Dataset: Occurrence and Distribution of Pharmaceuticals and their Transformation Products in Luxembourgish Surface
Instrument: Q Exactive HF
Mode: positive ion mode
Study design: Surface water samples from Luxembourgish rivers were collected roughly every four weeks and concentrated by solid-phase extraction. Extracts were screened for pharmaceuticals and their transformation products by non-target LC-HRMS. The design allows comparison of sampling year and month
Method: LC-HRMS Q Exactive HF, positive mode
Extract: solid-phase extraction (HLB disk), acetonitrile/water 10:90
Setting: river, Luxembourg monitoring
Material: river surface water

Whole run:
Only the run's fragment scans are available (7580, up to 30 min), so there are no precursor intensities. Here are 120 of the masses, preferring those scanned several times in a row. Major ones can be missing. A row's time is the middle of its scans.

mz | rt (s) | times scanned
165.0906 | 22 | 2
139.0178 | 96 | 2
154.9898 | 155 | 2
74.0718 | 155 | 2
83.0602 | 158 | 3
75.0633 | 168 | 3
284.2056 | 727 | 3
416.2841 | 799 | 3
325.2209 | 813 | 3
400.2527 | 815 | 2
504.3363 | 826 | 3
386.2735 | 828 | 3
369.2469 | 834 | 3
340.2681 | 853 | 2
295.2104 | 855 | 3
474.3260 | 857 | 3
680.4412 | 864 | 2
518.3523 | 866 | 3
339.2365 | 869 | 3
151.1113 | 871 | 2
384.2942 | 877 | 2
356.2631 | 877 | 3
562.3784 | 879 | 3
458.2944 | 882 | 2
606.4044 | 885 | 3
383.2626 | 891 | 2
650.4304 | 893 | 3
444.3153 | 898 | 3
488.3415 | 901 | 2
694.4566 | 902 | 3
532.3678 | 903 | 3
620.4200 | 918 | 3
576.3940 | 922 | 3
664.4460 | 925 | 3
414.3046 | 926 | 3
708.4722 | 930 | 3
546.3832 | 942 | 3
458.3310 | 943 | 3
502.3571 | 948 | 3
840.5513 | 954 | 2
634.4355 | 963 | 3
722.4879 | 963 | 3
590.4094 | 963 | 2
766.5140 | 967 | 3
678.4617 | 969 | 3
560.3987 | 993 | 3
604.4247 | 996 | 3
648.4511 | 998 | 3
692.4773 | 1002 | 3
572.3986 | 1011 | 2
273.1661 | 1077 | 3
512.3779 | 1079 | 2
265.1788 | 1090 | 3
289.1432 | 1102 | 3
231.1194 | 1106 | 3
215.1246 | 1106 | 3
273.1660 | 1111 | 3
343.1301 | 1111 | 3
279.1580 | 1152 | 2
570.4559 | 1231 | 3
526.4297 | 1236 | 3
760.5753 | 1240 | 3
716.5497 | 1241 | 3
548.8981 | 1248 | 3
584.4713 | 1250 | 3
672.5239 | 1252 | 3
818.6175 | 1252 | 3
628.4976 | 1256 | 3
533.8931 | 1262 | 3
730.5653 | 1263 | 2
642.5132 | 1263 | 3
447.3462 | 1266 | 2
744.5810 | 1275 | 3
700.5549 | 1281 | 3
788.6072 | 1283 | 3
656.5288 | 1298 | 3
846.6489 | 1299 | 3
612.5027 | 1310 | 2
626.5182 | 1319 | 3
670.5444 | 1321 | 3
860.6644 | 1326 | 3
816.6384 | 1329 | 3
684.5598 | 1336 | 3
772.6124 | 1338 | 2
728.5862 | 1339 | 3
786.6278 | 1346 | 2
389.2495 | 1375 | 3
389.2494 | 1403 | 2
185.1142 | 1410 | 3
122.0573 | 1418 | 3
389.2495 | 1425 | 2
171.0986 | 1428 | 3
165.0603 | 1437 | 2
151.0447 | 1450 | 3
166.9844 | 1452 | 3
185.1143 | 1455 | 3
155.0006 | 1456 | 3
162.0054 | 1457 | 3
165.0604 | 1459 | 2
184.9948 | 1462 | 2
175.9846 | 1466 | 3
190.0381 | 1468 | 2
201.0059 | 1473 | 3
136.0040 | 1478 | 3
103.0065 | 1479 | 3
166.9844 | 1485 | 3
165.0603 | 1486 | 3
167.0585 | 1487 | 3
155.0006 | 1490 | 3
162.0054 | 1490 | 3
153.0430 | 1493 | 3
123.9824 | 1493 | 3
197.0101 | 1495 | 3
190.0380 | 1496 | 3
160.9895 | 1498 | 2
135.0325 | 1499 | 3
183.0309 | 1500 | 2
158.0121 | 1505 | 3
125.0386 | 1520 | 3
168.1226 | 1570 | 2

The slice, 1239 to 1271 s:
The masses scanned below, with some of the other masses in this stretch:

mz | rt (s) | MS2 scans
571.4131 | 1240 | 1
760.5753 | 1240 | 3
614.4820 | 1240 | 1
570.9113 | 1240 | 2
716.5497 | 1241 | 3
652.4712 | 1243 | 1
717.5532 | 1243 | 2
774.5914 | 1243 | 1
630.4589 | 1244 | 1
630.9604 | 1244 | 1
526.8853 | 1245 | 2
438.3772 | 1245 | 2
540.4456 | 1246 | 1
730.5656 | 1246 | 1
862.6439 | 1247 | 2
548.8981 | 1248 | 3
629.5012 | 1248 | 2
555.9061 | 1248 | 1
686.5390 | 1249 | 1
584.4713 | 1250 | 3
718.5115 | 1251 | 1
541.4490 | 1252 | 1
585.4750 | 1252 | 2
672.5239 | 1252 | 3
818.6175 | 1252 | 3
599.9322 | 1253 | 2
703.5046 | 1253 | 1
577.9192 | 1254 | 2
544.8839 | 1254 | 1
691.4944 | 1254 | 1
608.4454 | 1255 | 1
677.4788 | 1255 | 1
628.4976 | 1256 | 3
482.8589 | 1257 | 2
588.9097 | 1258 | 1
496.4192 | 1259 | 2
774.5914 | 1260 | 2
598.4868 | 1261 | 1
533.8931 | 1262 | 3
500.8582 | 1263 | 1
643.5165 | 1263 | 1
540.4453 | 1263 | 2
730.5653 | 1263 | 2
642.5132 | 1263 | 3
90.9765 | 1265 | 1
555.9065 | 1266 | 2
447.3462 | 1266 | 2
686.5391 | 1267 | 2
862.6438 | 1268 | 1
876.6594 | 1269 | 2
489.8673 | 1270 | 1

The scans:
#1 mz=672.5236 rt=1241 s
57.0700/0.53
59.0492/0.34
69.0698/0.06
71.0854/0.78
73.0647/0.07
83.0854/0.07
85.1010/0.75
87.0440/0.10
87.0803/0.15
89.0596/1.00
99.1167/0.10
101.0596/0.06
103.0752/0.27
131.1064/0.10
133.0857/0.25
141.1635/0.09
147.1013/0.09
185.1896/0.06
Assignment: C34H74NO11+; most likely C34H70O11 as [M+NH4]+. No structure assigned. Confidence 0.94.
Chance of each structure for C34H70O11 [M+NH4]+: CCCCCCCCCCOCC(C)OCC(C)OCC(C)OCC(C)OCCOCCOCCOCCOCCOCCO (in silico) (0.15); not listed (0.85)
Peak formulas, by exact mass: 185.1896 C12H25O+; 147.1013 C7H15O3+; 141.1635 C10H21+; 133.0857 C6H13O3+; 131.1064 C7H15O2+; 103.0752 C5H11O2+; 101.0596 C5H9O2+; 99.1167 C7H15+; 89.0596 C4H9O2+; 87.0803 C5H11O+; 87.0440 C4H7O2+; 85.1010 C6H13+; 83.0854 C6H11+; 73.0647 C4H9O+; 71.0854 C5H11+; 69.0698 C5H9+; 59.0492 C3H7O+; 57.0700 C4H9+

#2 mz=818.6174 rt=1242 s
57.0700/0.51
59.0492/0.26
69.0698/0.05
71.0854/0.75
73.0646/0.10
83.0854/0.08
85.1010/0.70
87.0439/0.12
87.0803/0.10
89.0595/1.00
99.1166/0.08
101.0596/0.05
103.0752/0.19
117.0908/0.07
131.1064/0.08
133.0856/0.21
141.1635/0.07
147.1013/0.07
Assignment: C41H88NO14+; most likely C41H84O14 as [M+NH4]+. No structure assigned. Confidence 0.81.
Chance of each structure for C41H84O14 [M+NH4]+: CCCCCCCCCCOCC(C)OCC(C)OCC(C)OCC(C)OCC(C)OCCOCCOCCOCCOCCOCCOCCOCCO (in silico) (0.21); not listed (0.79)
Peak formulas, by exact mass: 147.1013 C7H15O3+; 141.1635 C10H21+; 133.0856 C6H13O3+; 131.1064 C7H15O2+; 117.0908 C6H13O2+; 103.0752 C5H11O2+; 101.0596 C5H9O2+; 99.1166 C7H15+; 89.0595 C4H9O2+; 87.0803 C5H11O+; 87.0439 C4H7O2+; 85.1010 C6H13+; 83.0854 C6H11+; 73.0646 C4H9O+; 71.0854 C5H11+; 69.0698 C5H9+; 59.0492 C3H7O+; 57.0700 C4H9+

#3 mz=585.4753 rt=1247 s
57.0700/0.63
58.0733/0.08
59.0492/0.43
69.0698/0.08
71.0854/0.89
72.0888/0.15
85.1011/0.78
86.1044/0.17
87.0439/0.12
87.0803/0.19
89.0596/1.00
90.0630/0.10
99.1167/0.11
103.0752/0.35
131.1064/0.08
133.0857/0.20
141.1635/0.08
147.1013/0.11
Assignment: C30H66NO9+; most likely C30H62O9 as [M+NH4]+. No structure assigned. The selected precursor is its M+1 isotope peak. Confidence 0.83.

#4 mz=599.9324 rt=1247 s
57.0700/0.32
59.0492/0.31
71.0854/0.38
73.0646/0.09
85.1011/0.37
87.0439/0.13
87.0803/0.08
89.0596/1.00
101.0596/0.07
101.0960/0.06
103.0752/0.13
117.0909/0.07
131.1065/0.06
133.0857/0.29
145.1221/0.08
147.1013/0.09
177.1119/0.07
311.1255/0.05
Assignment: Fragments with one fitting formula: 145.1221 C8H17O2+, 89.0596 C4H9O2+, 87.0439 C4H7O2+, 85.1011 C6H13+, 71.0854 C5H11+, 59.0492 C3H7O+, 57.0700 C4H9+. Formula: undetermined. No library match.

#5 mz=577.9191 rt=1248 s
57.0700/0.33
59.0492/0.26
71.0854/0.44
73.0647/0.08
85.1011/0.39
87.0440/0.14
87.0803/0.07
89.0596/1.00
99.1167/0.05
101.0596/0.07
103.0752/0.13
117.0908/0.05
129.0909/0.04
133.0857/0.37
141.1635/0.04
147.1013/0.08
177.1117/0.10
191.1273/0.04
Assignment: Fragments with one fitting formula: 99.1167 C7H15+, 89.0596 C4H9O2+, 87.0440 C4H7O2+, 85.1011 C6H13+, 71.0854 C5H11+, 59.0492 C3H7O+, 57.0700 C4H9+. Formula: undetermined. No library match.

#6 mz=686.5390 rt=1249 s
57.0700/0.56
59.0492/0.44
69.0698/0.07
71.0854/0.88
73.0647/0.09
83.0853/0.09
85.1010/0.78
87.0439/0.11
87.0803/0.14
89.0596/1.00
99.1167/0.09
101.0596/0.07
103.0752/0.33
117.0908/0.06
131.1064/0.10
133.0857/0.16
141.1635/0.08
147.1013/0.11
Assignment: C35H76NO11+; most likely C35H72O11 as [M+NH4]+. No structure assigned. Confidence 0.85.
Chance of each structure for C35H72O11 [M+NH4]+: CCCCCCCCCCOCC(C)OCC(C)OCC(C)OCC(C)OCC(C)OCCOCCOCCOCCOCCO (in silico) (0.20); not listed (0.80)
Peak formulas, by exact mass: 147.1013 C7H15O3+; 141.1635 C10H21+; 133.0857 C6H13O3+; 131.1064 C7H15O2+; 117.0908 C6H13O2+; 103.0752 C5H11O2+; 101.0596 C5H9O2+; 99.1167 C7H15+; 89.0596 C4H9O2+; 87.0803 C5H11O+; 87.0439 C4H7O2+; 85.1010 C6H13+; 83.0853 C6H11+; 73.0647 C4H9O+; 71.0854 C5H11+; 69.0698 C5H9+; 59.0492 C3H7O+; 57.0700 C4H9+

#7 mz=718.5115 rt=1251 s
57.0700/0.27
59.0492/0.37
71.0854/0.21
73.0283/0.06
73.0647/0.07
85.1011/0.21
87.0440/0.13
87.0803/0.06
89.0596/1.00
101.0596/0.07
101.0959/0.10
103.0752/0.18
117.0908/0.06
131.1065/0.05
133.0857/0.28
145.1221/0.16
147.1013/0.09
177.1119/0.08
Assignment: Fragments with one fitting formula: 101.0596 C5H9O2+, 89.0596 C4H9O2+, 87.0440 C4H7O2+, 85.1011 C6H13+, 73.0283 C3H5O2+, 71.0854 C5H11+, 59.0492 C3H7O+, 57.0700 C4H9+. Tentative formulas, best first: C38H72NO11+ 0.13. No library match.

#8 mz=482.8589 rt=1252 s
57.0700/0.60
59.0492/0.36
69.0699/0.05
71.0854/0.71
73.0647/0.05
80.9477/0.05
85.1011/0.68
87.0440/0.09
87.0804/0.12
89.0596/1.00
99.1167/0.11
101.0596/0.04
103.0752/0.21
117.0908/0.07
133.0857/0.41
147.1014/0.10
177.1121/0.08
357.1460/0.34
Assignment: Fragments with one fitting formula: 99.1167 C7H15+, 89.0596 C4H9O2+, 87.0804 C5H11O+, 87.0440 C4H7O2+, 85.1011 C6H13+, 71.0854 C5H11+, 69.0699 C5H9+, 59.0492 C3H7O+, 57.0700 C4H9+. Formula: undetermined. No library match.

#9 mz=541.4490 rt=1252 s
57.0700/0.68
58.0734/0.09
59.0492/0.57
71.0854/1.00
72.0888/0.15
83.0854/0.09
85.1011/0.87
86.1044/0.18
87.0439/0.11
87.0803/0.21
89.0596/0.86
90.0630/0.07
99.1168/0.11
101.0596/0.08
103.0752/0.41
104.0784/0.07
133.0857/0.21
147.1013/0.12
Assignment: Fragments with one fitting formula: 99.1168 C7H15+, 89.0596 C4H9O2+, 87.0439 C4H7O2+, 85.1011 C6H13+, 83.0854 C6H11+, 71.0854 C5H11+, 59.0492 C3H7O+, 57.0700 C4H9+. Formula: undetermined. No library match.

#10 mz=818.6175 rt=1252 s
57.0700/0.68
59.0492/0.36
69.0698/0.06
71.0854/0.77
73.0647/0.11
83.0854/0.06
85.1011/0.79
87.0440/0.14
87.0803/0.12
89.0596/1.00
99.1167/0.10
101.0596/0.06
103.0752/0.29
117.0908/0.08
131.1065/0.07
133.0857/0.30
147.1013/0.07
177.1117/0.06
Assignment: C41H88NO14+; most likely C41H84O14 as [M+NH4]+. No structure assigned. Confidence 0.81.
Chance of each structure for C41H84O14 [M+NH4]+: CCCCCCCCCCOCC(C)OCC(C)OCC(C)OCC(C)OCC(C)OCCOCCOCCOCCOCCOCCOCCOCCO (in silico) (0.21); not listed (0.79)
Peak formulas, by exact mass: 177.1117 C8H17O4+; 147.1013 C7H15O3+; 133.0857 C6H13O3+; 131.1065 C7H15O2+; 117.0908 C6H13O2+; 103.0752 C5H11O2+; 101.0596 C5H9O2+; 99.1167 C7H15+; 89.0596 C4H9O2+; 87.0803 C5H11O+; 87.0440 C4H7O2+; 85.1011 C6H13+; 83.0854 C6H11+; 73.0647 C4H9O+; 71.0854 C5H11+; 69.0698 C5H9+; 59.0492 C3H7O+; 57.0700 C4H9+

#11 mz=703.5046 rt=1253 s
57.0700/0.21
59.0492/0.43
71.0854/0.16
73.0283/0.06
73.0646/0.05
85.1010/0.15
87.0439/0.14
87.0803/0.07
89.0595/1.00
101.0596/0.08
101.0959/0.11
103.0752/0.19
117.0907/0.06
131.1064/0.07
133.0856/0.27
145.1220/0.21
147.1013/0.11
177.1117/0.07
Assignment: Fragments with one fitting formula: 89.0595 C4H9O2+, 87.0439 C4H7O2+, 85.1010 C6H13+, 73.0283 C3H5O2+, 71.0854 C5H11+, 59.0492 C3H7O+, 57.0700 C4H9+. Formula: undetermined. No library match.

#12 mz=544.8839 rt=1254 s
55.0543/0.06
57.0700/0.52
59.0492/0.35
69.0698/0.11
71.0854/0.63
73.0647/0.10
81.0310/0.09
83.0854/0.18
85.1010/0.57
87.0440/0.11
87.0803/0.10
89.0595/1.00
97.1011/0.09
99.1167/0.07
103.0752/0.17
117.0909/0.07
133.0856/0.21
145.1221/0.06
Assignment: Fragments with one fitting formula: 117.0909 C6H13O2+, 99.1167 C7H15+, 97.1011 C7H13+, 89.0595 C4H9O2+, 87.0440 C4H7O2+, 85.1010 C6H13+, 83.0854 C6H11+, 71.0854 C5H11+, 69.0698 C5H9+, 59.0492 C3H7O+, 57.0700 C4H9+, 55.0543 C4H7+. Formula: undetermined. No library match.

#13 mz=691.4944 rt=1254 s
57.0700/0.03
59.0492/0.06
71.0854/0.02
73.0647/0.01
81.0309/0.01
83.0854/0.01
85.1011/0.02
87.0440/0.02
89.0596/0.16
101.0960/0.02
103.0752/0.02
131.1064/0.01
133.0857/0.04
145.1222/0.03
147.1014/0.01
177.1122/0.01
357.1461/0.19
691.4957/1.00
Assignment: Appears at about the same time as scan 6, and together they fit one molecule, C35H72O11, as [M+NH4]+ there and [M+Na]+ here. So this ion is probably C35H72NaO11+.
Peak formulas, by exact mass: 691.4957 C35H72NaO11+ (precursor); 177.1122 C8H17O4+; 147.1014 C7H15O3+; 145.1222 C8H17O2+; 133.0857 C6H13O3+; 131.1064 C7H15O2+; 103.0752 C5H11O2+; 101.0960 C6H13O+; 89.0596 C4H9O2+; 87.0440 C4H7O2+; 85.1011 C6H13+; 83.0854 C6H11+; 81.0309 C3H6NaO+; 73.0647 C4H9O+; 71.0854 C5H11+; 59.0492 C3H7O+; 57.0700 C4H9+

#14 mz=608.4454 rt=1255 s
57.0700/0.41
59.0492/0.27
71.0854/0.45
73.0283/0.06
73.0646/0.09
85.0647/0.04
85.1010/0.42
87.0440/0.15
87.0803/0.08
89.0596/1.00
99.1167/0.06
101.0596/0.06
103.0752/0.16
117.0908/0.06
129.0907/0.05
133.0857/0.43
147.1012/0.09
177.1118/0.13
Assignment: Fragments with one fitting formula: 99.1167 C7H15+, 89.0596 C4H9O2+, 87.0440 C4H7O2+, 85.1010 C6H13+, 73.0283 C3H5O2+, 71.0854 C5H11+, 59.0492 C3H7O+, 57.0700 C4H9+. Tentative formulas, best first: C30H62N3O9+ 0.08. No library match.

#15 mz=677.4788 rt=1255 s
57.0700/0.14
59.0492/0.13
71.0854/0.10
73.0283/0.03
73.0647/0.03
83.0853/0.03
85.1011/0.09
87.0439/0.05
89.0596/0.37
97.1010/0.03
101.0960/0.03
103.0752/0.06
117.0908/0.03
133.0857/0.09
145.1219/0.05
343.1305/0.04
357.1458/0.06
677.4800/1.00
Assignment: This mass peaks at the same time as that of scan 1, and together they fit one molecule, C34H70O11, as [M+NH4]+ there and [M+Na]+ here. The ion is then C34H70NaO11+.
Peak formulas, by exact mass: 677.4800 C34H70NaO11+ (precursor); 145.1219 C8H17O2+; 133.0857 C6H13O3+; 117.0908 C6H13O2+; 103.0752 C5H11O2+; 101.0960 C6H13O+; 97.1010 C7H13+; 89.0596 C4H9O2+; 87.0439 C4H7O2+; 85.1011 C6H13+; 83.0853 C6H11+; 73.0647 C4H9O+; 73.0283 C3H5O2+; 71.0854 C5H11+; 59.0492 C3H7O+; 57.0700 C4H9+

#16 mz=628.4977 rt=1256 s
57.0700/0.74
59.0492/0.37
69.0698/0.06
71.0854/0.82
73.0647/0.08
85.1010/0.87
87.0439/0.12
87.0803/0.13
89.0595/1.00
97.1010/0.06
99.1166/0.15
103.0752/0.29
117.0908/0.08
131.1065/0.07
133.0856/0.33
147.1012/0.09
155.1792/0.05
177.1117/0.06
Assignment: C32H70NO10+; most likely C32H66O10 as [M+NH4]+. No structure assigned. Confidence 0.95.
Chance of each structure for C32H66O10 [M+NH4]+: CCCCCCCCCCOCC(C)OCC(C)OCC(C)OCC(C)OCCOCCOCCOCCOCCO (in silico) (0.17); not listed (0.83)
Peak formulas, by exact mass: 177.1117 C8H17O4+; 155.1792 C11H23+; 147.1012 C7H15O3+; 133.0856 C6H13O3+; 131.1065 C7H15O2+; 117.0908 C6H13O2+; 103.0752 C5H11O2+; 99.1166 C7H15+; 97.1010 C7H13+; 89.0595 C4H9O2+; 87.0803 C5H11O+; 87.0439 C4H7O2+; 85.1010 C6H13+; 73.0647 C4H9O+; 71.0854 C5H11+; 69.0698 C5H9+; 59.0492 C3H7O+; 57.0700 C4H9+

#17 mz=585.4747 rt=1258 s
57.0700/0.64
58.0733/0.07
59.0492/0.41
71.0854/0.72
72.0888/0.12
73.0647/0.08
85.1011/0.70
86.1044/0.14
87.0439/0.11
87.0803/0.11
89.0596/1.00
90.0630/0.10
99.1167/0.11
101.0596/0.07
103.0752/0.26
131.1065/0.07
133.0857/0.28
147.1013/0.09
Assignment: Fragments with one fitting formula: 101.0596 C5H9O2+, 99.1167 C7H15+, 89.0596 C4H9O2+, 87.0439 C4H7O2+, 85.1011 C6H13+, 71.0854 C5H11+, 59.0492 C3H7O+, 57.0700 C4H9+. Tentative formulas, best first: C34H65O7+ 0.14. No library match.

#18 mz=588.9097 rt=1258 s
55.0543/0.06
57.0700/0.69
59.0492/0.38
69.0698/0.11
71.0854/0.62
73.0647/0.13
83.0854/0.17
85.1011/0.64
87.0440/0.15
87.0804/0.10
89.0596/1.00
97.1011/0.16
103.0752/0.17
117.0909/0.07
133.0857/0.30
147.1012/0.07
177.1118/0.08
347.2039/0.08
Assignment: Fragments with one fitting formula: 97.1011 C7H13+, 89.0596 C4H9O2+, 87.0440 C4H7O2+, 85.1011 C6H13+, 83.0854 C6H11+, 71.0854 C5H11+, 69.0698 C5H9+, 59.0492 C3H7O+, 57.0700 C4H9+, 55.0543 C4H7+. Formula: undetermined. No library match.

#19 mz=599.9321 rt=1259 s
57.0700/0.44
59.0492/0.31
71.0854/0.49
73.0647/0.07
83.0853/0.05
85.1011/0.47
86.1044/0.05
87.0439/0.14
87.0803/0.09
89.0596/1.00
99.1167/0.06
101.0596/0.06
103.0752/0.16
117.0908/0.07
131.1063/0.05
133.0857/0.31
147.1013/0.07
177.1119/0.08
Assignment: Fragments with one fitting formula: 99.1167 C7H15+, 89.0596 C4H9O2+, 87.0439 C4H7O2+, 85.1011 C6H13+, 71.0854 C5H11+, 59.0492 C3H7O+, 57.0700 C4H9+. Formula: undetermined. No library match.

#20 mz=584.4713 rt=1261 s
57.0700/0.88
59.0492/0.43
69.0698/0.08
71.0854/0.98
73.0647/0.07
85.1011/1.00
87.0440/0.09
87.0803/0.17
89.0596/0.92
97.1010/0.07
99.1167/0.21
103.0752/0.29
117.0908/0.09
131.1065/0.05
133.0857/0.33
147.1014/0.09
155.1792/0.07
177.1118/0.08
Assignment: C30H66NO9+; most likely C30H62O9 as [M+NH4]+. No structure assigned. Confidence 0.93.
Chance of each structure for C30H62O9 [M+NH4]+: CCCCCCCCCCOCC(C)OCC(C)OCC(C)OCC(C)OCCOCCOCCOCCO (in silico) (0.22); not listed (0.78)
Peak formulas, by exact mass: 177.1118 C8H17O4+; 155.1792 C11H23+; 147.1014 C7H15O3+; 133.0857 C6H13O3+; 131.1065 C7H15O2+; 117.0908 C6H13O2+; 103.0752 C5H11O2+; 99.1167 C7H15+; 97.1010 C7H13+; 89.0596 C4H9O2+; 87.0803 C5H11O+; 87.0440 C4H7O2+; 85.1011 C6H13+; 73.0647 C4H9O+; 71.0854 C5H11+; 69.0698 C5H9+; 59.0492 C3H7O+; 57.0700 C4H9+

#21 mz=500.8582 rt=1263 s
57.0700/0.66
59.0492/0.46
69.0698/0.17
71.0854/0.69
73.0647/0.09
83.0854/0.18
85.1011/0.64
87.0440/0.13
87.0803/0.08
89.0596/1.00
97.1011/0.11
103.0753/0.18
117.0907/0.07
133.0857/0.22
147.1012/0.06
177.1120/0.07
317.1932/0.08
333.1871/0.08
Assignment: Fragments with one fitting formula: 103.0753 C5H11O2+, 97.1011 C7H13+, 89.0596 C4H9O2+, 87.0440 C4H7O2+, 85.1011 C6H13+, 83.0854 C6H11+, 71.0854 C5H11+, 69.0698 C5H9+, 59.0492 C3H7O+, 57.0700 C4H9+. Formula: undetermined. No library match.

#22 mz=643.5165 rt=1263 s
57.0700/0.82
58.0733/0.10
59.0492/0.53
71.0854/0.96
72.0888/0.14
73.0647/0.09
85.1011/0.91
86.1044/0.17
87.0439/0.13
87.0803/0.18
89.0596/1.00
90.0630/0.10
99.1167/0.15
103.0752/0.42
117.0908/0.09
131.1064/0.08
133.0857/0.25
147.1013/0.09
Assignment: Best ion formula, uncertain: C36H72N2O5P+. The call may need more than this one scan. Confidence 0.53.
Chance of each structure for C36H71N2O5P [M+H]+: CCCCCCCCCC=CCCC=CC(O)C(COP(=O)(O)CCN)NC(=O)CCCCCCCCCCCCCCC (0.14); not listed (0.86)
Peak formulas, by exact mass: 131.1064 C7H15O2+; 117.0908 C6H13O2+; 103.0752 C5H11O2+; 99.1167 C7H15+; 87.0803 C5H11O+; 87.0439 C4H7O2+; 85.1011 C6H13+; 73.0647 C4H9O+; 71.0854 C5H11+; 59.0492 C3H7O+; 57.0700 C4H9+

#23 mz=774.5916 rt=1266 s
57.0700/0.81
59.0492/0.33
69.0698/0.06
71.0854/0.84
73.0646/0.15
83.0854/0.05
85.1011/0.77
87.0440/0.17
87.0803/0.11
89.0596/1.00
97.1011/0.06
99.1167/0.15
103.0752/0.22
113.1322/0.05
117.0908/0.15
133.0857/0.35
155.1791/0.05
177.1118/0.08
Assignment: C39H84NO13+; most likely C39H80O13 as [M+NH4]+. No structure assigned. Confidence 0.79.
Chance of each structure for C39H80O13 [M+NH4]+: CCCCCCCCCCCCCCCOCCOCCOCCOCCOCCOCCOCCOCCOCCOCCOCCOCCO (0.08); CCCCCCCCCCCCCOCC(C)OCC(C)OCCOCCOCCOCCOCCOCCOCCOCCOCCOCCO (in silico) (0.03); CCCCCCCCCCCCOCC(C)OCC(C)OCC(C)OCCOCCOCCOCCOCCOCCOCCOCCOCCO (in silico) (0.03); not listed (0.86)
Peak formulas, by exact mass: 177.1118 C8H17O4+; 155.1791 C11H23+; 133.0857 C6H13O3+; 117.0908 C6H13O2+; 113.1322 C8H17+; 103.0752 C5H11O2+; 99.1167 C7H15+; 97.1011 C7H13+; 89.0596 C4H9O2+; 87.0803 C5H11O+; 87.0440 C4H7O2+; 85.1011 C6H13+; 83.0854 C6H11+; 73.0646 C4H9O+; 71.0854 C5H11+; 69.0698 C5H9+; 59.0492 C3H7O+; 57.0700 C4H9+

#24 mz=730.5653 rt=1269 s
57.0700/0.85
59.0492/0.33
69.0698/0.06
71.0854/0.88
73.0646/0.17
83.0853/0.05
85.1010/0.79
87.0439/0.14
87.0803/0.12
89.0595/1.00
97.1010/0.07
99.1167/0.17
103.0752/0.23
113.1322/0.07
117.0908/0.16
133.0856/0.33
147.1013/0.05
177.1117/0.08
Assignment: C37H80NO12+; most likely C37H76O12 as [M+NH4]+. No structure assigned. Confidence 0.98. Likely class: Organooxygen compounds.
Chance of each structure for C37H76O12 [M+NH4]+: CCCCCCCCCCCCOCC(C)OCC(C)OCC(C)OCCOCCOCCOCCOCCOCCOCCOCCO (in silico) (0.12); CCCCCCCCCCCCCCCOCCOCCOCCOCCOCCOCCOCCOCCOCCOCCOCCO (0.06); not listed (0.82)
Peak formulas, by exact mass: 177.1117 C8H17O4+; 147.1013 C7H15O3+; 133.0856 C6H13O3+; 117.0908 C6H13O2+; 113.1322 C8H17+; 103.0752 C5H11O2+; 99.1167 C7H15+; 97.1010 C7H13+; 89.0595 C4H9O2+; 87.0803 C5H11O+; 87.0439 C4H7O2+; 85.1010 C6H13+; 83.0853 C6H11+; 73.0646 C4H9O+; 71.0854 C5H11+; 69.0698 C5H9+; 59.0492 C3H7O+; 57.0700 C4H9+

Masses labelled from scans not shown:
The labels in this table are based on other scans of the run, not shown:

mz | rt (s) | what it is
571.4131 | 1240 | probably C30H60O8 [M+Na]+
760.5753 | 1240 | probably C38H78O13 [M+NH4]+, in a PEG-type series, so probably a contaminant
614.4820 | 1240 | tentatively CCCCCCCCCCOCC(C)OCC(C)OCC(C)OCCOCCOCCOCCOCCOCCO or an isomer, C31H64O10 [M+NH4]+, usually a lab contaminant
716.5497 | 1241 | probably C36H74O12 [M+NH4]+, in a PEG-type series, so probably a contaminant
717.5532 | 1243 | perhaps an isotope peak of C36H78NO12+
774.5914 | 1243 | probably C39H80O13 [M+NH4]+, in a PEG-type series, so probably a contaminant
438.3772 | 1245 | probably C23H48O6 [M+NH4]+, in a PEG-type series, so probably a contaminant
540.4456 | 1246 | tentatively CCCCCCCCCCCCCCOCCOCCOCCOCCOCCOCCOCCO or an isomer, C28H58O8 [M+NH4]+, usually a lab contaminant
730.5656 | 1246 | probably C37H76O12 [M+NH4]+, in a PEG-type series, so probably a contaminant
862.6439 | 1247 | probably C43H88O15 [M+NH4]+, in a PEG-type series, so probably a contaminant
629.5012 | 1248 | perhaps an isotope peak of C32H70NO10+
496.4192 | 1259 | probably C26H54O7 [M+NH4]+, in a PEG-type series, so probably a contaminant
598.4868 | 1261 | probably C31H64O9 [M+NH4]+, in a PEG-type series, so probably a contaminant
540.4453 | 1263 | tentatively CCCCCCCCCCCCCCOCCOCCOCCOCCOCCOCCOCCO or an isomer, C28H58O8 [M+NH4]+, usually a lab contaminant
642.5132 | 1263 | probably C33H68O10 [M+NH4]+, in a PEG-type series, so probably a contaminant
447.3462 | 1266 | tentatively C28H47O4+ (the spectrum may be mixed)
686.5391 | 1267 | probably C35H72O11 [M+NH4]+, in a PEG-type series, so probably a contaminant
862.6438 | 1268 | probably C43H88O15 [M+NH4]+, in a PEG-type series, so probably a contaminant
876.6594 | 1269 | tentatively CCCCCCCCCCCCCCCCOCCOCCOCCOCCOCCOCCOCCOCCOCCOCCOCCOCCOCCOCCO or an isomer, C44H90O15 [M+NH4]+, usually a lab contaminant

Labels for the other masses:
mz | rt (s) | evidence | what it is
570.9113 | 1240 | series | probably a PEG-type polymer or detergent, one of a series with steps of C2H4O
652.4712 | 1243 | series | probably a PEG-type polymer or detergent, one of a series with steps of C2H4O
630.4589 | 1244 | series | probably a PEG-type polymer or detergent, one of a series with steps of C2H4O
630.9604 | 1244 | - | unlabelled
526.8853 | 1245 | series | probably a PEG-type polymer or detergent, one of a series with steps of C2H4O
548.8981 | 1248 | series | probably a PEG-type polymer or detergent, one of a series with steps of C2H4O
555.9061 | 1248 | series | probably a PEG-type polymer or detergent, one of a series with steps of C2H4O
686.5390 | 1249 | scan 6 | probably C35H72O11 [M+NH4]+, in a PEG-type series, so probably a contaminant
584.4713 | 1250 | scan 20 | probably C30H62O9 [M+NH4]+, in a PEG-type series, so probably a contaminant
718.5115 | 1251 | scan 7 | unlabelled
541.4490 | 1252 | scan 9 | unlabelled
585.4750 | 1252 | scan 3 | perhaps an isotope peak of C30H66NO9+
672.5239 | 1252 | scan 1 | probably C34H70O11 [M+NH4]+, in a PEG-type series, so probably a contaminant
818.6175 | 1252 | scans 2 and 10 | probably C41H84O14 [M+NH4]+, in a PEG-type series, so probably a contaminant
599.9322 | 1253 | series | probably a PEG-type polymer or detergent, one of a series with steps of C2H4O
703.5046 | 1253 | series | probably a PEG-type polymer or detergent, one of a series with steps of C2H4O
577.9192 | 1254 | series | probably a PEG-type polymer or detergent, one of a series with steps of C2H4O
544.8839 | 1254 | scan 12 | unlabelled
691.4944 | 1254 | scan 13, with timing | probably [M+Na]+ of the molecule that gives 686.5390 (C35H72O11), in a PEG-type series, so probably a contaminant
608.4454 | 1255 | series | probably a PEG-type polymer or detergent, one of a series with steps of C2H4O
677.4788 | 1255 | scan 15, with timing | probably [M+Na]+ of the molecule that gives 672.5239 (C34H70O11), in a PEG-type series, so probably a contaminant
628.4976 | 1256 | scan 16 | probably C32H66O10 [M+NH4]+, in a PEG-type series, so probably a contaminant
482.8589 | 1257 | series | probably a PEG-type polymer or detergent, one of a series with steps of C2H4O
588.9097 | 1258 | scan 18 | unlabelled
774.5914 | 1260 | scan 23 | probably C39H80O13 [M+NH4]+, in a PEG-type series, so probably a contaminant
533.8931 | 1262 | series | probably a PEG-type polymer or detergent, one of a series with steps of C2H4O
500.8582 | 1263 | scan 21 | unlabelled
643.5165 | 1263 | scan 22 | tentatively C36H72N2O5P+
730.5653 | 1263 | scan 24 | probably C37H76O12 [M+NH4]+, in a PEG-type series, so probably a contaminant
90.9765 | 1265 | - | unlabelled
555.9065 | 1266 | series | probably a PEG-type polymer or detergent, one of a series with steps of C2H4O
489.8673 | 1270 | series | probably a PEG-type polymer or detergent, one of a series with steps of C2H4O

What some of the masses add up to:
- At 1249 s, 2 masses probably come from one molecule, C35H72O11, in a PEG-type series, so probably a contaminant: 686.5390 [M+NH4]+ and 691.4944 [M+Na]+.
- At 1252 s, 2 masses probably come from one molecule, C34H70O11, in a PEG-type series, so probably a contaminant: 672.5239 [M+NH4]+ and 677.4788 [M+Na]+.